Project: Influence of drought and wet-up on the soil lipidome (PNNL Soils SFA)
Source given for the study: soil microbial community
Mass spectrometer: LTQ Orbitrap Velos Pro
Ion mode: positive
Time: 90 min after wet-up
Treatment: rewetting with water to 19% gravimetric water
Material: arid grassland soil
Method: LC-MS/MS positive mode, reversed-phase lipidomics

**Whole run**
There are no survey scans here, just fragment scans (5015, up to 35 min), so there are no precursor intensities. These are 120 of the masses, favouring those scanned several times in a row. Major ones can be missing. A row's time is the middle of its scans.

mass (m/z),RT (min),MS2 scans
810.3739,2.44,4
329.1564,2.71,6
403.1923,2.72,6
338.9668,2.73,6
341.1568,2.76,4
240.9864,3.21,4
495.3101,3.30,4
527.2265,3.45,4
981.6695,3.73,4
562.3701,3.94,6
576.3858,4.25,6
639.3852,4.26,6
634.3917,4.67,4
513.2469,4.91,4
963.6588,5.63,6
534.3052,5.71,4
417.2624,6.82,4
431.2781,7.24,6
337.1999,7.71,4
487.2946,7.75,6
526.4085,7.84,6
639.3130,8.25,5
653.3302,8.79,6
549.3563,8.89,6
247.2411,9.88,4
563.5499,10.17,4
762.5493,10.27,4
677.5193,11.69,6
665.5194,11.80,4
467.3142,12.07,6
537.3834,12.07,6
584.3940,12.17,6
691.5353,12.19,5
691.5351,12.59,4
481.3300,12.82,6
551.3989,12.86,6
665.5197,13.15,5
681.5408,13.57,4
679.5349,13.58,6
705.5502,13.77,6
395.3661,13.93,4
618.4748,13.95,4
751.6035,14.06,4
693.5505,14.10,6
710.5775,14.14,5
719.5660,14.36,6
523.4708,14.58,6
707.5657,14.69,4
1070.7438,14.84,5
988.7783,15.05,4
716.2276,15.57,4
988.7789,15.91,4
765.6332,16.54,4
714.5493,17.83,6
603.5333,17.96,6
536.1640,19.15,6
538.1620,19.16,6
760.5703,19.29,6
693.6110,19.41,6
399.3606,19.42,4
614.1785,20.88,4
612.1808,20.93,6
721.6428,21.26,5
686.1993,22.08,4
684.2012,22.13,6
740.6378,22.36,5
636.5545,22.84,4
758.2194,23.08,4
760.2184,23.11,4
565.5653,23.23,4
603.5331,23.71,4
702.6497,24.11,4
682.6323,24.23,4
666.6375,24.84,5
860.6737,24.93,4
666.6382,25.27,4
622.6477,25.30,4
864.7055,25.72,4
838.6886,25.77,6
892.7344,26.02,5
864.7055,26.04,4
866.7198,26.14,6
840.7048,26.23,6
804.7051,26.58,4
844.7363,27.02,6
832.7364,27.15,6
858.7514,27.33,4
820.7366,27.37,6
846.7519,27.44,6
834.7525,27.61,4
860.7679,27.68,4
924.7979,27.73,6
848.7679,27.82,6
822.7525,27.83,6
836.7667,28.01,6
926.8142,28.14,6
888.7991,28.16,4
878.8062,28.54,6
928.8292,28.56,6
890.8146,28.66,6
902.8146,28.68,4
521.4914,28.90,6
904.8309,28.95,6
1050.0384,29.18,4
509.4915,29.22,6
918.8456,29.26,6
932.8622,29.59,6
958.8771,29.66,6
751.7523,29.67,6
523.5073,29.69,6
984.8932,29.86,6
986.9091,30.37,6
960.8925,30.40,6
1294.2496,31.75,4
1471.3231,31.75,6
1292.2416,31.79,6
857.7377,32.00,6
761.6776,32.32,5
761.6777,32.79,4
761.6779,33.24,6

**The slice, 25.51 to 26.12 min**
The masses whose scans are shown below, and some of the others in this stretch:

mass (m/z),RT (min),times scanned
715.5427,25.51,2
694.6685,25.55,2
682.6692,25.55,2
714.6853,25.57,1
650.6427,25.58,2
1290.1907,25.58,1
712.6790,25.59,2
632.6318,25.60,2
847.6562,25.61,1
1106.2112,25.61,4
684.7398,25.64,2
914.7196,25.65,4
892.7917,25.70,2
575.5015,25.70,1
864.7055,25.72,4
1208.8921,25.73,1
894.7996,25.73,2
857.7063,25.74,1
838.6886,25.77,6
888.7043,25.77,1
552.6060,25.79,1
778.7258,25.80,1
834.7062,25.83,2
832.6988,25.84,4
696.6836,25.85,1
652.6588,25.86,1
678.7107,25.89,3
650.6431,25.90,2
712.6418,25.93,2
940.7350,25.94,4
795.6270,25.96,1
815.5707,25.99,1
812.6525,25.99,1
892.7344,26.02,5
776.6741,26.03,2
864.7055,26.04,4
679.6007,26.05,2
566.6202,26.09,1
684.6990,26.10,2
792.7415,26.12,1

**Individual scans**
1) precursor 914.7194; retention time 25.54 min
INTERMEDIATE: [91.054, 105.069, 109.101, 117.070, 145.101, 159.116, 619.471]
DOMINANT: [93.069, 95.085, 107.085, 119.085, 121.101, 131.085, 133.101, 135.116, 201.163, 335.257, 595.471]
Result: triacylglycerol; TG 56:11; C59H92O6; [M+NH4]+.
Assigned peaks: m/z 91.054 C7H7+ | m/z 93.069 C7H9+ | m/z 95.085 C7H11+ | m/z 105.069 C8H9+ | m/z 107.085 C8H11+ | m/z 109.101 C8H13+ | m/z 117.070 C9H9+ | m/z 119.085 C9H11+ | m/z 121.101 C9H13+ | m/z 131.085 C10H11+ | m/z 133.101 C10H13+ | m/z 135.116 C10H15+ | m/z 145.101 C11H13+ | m/z 159.116 C12H15+ | m/z 201.163 C15H21+ | m/z 335.257 C21H35O3+ | m/z 595.471 C39H63O4+ | m/z 619.471 C41H63O4+

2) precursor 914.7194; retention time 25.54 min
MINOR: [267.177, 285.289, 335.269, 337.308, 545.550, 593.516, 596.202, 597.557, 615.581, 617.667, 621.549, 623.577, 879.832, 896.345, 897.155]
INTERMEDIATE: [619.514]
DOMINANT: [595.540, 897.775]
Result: Composition C59H96NO6+; not identified further. This scan alone may not settle the call.

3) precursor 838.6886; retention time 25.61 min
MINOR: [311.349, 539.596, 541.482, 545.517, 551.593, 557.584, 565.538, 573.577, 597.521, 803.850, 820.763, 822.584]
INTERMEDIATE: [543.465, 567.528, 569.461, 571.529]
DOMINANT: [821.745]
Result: Best ion formula, uncertain: C53H92NO6+. Some main peaks are unassigned, so the spectrum may be mixed.

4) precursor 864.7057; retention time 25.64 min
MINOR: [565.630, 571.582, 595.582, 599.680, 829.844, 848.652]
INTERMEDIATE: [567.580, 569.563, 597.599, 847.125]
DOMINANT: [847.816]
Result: Best ion formula, uncertain: C55H94NO6+. Some main peaks are unassigned, so the spectrum may be mixed.

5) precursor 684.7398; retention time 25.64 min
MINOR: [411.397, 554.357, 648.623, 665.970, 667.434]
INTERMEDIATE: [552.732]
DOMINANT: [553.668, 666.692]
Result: Reads as inorganic or metal-containing ion.

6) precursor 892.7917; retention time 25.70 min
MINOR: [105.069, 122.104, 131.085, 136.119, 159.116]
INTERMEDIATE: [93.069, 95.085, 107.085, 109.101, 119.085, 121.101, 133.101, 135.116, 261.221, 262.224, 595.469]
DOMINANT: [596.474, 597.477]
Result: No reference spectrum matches. No formula scored well. By mass alone: 159.116 C12H15+, 135.116 C10H15+, 133.101 C10H13+, 131.085 C10H11+, 121.101 C9H13+, 119.085 C9H11+, 109.101 C8H13+, 107.085 C8H11+, 105.069 C8H9+, 95.085 C7H11+, 93.069 C7H9+.

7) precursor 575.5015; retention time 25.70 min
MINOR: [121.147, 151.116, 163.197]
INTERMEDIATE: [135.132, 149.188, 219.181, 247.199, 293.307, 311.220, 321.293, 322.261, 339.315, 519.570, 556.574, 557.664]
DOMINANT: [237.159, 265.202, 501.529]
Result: Best ion formula, uncertain: C37H67O4+. This scan alone may not settle the call. Some main peaks are unassigned, so the spectrum may be mixed.

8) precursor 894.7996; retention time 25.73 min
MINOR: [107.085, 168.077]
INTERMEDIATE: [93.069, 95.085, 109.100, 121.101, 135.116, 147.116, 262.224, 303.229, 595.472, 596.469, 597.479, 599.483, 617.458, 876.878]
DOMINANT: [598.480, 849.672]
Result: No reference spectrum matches. No formula scored well. By mass alone: 147.116 C11H15+, 135.116 C10H15+, 121.101 C9H13+, 109.100 C8H13+, 107.085 C8H11+, 95.085 C7H11+, 93.069 C7H9+.

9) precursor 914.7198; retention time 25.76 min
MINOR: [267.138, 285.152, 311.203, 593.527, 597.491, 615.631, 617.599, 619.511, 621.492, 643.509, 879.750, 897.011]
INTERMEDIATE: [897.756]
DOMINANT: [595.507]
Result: Best ion formula, uncertain: C59H96NO6+.
Assigned peaks: m/z 593.527 C41H69O2+ | m/z 595.507 C40H67O3+ | m/z 643.509 C44H67O3+

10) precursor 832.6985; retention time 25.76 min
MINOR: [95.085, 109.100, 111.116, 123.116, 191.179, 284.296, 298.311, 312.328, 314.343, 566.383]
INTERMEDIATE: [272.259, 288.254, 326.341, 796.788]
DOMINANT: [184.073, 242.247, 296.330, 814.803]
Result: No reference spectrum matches. No formula scored well. By mass alone: 123.116 C9H15+, 111.116 C8H15+, 109.100 C8H13+, 95.085 C7H11+.

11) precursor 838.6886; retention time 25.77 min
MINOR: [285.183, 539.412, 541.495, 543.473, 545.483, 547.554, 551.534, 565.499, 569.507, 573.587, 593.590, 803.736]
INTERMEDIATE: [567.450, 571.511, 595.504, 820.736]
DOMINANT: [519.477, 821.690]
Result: Best ion formula, uncertain: C53H92NO6+.
Assigned peaks: m/z 285.183 C19H25O2+ | m/z 519.477 C34H63O3+ | m/z 541.495 C37H65O2+ | m/z 567.450 C33H61NO6+• | m/z 571.511 C41H65N+• | m/z 821.690 C53H91NO5+•

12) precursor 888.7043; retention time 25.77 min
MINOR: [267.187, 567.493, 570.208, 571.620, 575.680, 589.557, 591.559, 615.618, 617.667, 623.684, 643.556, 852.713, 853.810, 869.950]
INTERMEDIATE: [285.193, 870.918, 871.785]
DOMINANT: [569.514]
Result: Best ion formula, uncertain: C57H94NO6+.
Assigned peaks: m/z 567.493 C42H63+ | m/z 569.514 C35H69O5+

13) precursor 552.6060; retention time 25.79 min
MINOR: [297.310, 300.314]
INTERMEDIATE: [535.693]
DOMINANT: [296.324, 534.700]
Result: Best ion formula, uncertain: C37H78NO+. This scan alone may not settle the call.

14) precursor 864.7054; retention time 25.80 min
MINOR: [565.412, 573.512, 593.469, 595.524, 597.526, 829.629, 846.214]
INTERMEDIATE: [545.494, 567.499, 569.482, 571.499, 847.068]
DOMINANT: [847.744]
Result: Best ion formula, uncertain: C55H94NO6+. This scan alone may not settle the call.

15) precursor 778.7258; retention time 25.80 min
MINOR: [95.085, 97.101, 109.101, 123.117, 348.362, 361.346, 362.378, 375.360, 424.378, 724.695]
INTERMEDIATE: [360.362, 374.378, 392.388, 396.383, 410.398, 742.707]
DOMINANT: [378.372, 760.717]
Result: A weak lead: Cer 49:2;O4, C49H95NO5, [M+H]+.
Assigned peaks: m/z 95.085 C7H11+ | m/z 109.101 C8H13+ | m/z 348.362 C24H46N+ | m/z 360.362 C25H46N+ | m/z 361.346 C25H45O+ | m/z 362.378 C25H48N+ | m/z 374.378 C26H48N+ | m/z 378.372 C25H48NO+ | m/z 392.388 C26H50NO+ | m/z 396.383 C25H50NO2+ | m/z 410.398 C26H52NO2+ | m/z 424.378 C26H50NO3+ | m/z 724.695 C49H90NO2+ (3 H2O lost) | m/z 742.707 C49H92NO3+ (2 H2O lost) | m/z 760.717 C49H94NO4+ (H2O lost)

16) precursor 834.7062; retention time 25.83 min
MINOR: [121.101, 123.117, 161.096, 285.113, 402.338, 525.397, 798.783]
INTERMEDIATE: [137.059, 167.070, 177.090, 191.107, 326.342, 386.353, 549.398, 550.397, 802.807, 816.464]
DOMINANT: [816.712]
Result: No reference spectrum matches. No formula scored well. By mass alone: 167.070 C9H11O3+, 123.117 C9H15+, 121.101 C9H13+.

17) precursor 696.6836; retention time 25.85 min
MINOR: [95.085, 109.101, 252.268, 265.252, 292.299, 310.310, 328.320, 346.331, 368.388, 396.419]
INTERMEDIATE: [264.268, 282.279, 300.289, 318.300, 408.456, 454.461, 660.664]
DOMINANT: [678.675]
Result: A weak lead: Cer 44:0;O3, C44H89NO4, [M+H]+.
Assigned peaks: m/z 252.268 C17H34N+ | m/z 264.268 C18H34N+ | m/z 265.252 C18H33O+ | m/z 282.279 C18H36NO+ | m/z 292.299 C20H38N+ | m/z 300.289 C18H38NO2+ | m/z 310.310 C20H40NO+ | m/z 318.300 C18H40NO3+ | m/z 328.320 C20H42NO2+ | m/z 396.419 C26H54NO+ | m/z 408.456 C28H58N+ | m/z 454.461 C29H60NO2+ | m/z 660.664 C44H86NO2+ (2 H2O lost) | m/z 678.675 C44H88NO3+ (H2O lost)

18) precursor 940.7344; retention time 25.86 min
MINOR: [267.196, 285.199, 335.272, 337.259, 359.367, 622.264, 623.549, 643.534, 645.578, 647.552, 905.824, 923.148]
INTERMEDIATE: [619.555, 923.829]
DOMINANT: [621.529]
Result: Best ion formula, uncertain: C61H98NO6+. This scan alone may not settle the call.
Assigned peaks: m/z 335.272 C25H35+ | m/z 337.259 C17H37O6+ | m/z 621.529 C38H71NO5+• | m/z 645.578 C42H77O4+

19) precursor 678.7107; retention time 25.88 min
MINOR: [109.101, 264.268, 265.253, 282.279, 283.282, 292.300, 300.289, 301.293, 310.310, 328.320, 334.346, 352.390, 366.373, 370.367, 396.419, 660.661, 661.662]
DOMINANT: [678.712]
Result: Best ion formula, uncertain: C45H92NO2+. This scan alone may not settle the call.
Assigned peaks: m/z 109.101 C8H13+ | m/z 264.268 C18H34N+ | m/z 265.253 C18H33O+ | m/z 282.279 C18H36NO+ | m/z 292.300 C20H38N+ | m/z 300.289 C18H38NO2+ | m/z 310.310 C20H40NO+ | m/z 328.320 C20H42NO2+ | m/z 334.346 C23H44N+ | m/z 366.373 C24H48NO+ | m/z 370.367 C23H48NO2+ | m/z 396.419 C26H54NO+ | m/z 678.712 precursor

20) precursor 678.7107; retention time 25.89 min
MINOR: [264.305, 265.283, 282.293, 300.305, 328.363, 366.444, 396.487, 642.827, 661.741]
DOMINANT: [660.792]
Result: Best ion formula, uncertain: C45H92NO2+. This scan alone may not settle the call.

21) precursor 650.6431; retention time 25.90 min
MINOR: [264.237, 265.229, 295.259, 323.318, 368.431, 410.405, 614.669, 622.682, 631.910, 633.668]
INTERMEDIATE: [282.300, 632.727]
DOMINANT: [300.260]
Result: Composition C42H84NO3+; not identified further. This scan alone may not settle the call.

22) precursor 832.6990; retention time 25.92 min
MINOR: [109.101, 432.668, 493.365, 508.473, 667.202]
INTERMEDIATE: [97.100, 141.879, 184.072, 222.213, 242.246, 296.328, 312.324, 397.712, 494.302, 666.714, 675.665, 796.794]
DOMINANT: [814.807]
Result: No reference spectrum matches. No formula scored well. By mass alone: 109.101 C8H13+, 97.100 C7H13+.

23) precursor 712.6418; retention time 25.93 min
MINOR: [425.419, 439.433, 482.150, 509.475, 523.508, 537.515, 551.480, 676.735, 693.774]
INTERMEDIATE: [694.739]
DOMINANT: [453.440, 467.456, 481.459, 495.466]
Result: Composition C43H86NO6+; not identified further. This scan alone may not settle the call.

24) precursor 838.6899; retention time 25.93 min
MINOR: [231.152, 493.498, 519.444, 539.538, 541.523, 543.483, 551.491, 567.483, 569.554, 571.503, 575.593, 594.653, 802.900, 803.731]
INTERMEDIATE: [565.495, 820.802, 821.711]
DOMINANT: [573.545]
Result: Best ion formula, uncertain: C53H92NO6+.
Assigned peaks: m/z 539.538 C35H71O3+ | m/z 565.495 C39H65O2+ | m/z 573.545 C35H73O5+ | m/z 594.653 C40H84NO+

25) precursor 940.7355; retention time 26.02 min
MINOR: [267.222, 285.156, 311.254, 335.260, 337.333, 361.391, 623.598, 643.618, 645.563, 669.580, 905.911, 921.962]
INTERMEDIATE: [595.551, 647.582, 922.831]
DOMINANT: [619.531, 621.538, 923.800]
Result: Best ion formula, uncertain: C61H98NO6+. Class: Glycerolipids.
Assigned peaks: m/z 619.531 C42H69NO2+• | m/z 621.538 C46H69+ | m/z 643.618 C47H79+ | m/z 647.582 C41H77NO4+•

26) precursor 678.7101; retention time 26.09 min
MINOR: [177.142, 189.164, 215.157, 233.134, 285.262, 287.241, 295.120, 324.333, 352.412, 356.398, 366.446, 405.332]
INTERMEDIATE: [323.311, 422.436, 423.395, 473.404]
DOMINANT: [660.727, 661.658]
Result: Best ion formula, uncertain: C45H92NO2+. This scan alone may not settle the call.

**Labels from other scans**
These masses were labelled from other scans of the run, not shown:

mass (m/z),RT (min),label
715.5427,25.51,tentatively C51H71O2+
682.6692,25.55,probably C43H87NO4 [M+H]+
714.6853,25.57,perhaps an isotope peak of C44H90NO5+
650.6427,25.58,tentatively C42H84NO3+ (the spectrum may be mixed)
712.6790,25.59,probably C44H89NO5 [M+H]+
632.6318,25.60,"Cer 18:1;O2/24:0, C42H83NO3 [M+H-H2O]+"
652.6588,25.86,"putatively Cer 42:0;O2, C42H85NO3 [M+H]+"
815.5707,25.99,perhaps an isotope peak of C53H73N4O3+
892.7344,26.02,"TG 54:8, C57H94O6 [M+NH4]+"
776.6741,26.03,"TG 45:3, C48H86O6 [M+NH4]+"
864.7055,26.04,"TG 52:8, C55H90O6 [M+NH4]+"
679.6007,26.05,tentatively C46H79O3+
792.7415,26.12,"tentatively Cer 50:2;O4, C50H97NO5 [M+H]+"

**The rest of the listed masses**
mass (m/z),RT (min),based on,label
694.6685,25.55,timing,probably [M+H-H2O]+ of the molecule that gives 712.6790 (C44H89NO5)
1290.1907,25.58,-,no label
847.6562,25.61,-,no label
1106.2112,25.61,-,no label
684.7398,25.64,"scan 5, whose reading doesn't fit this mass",no label
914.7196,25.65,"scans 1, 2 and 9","TG 56:11, C59H92O6 [M+NH4]+"
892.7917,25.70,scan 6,no label
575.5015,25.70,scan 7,tentatively C37H67O4+ (the spectrum may be mixed)
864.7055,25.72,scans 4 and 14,tentatively C55H94NO6+ (the spectrum may be mixed)
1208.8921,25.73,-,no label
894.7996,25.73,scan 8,no label
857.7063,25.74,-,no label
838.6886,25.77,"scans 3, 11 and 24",tentatively C53H92NO6+ (the spectrum may be mixed)
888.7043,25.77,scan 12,tentatively C57H94NO6+
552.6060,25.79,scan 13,tentatively C37H78NO+
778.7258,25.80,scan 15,"tentatively Cer 49:2;O4, C49H95NO5 [M+H]+"
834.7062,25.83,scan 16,no label
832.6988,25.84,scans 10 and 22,no label
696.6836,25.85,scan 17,"tentatively Cer 44:0;O3, C44H89NO4 [M+H]+"
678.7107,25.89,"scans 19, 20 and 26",tentatively C45H92NO2+
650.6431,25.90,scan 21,probably C42H84NO3+
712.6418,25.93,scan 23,probably C43H86NO6+
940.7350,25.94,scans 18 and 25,tentatively C61H98NO6+
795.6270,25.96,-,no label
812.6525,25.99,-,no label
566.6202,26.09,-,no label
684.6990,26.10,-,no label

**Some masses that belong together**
- At 25.59 min, 2 masses probably come from one molecule, C44H89NO5: 712.6790 [M+H]+ and 694.6685 [M+H-H2O]+.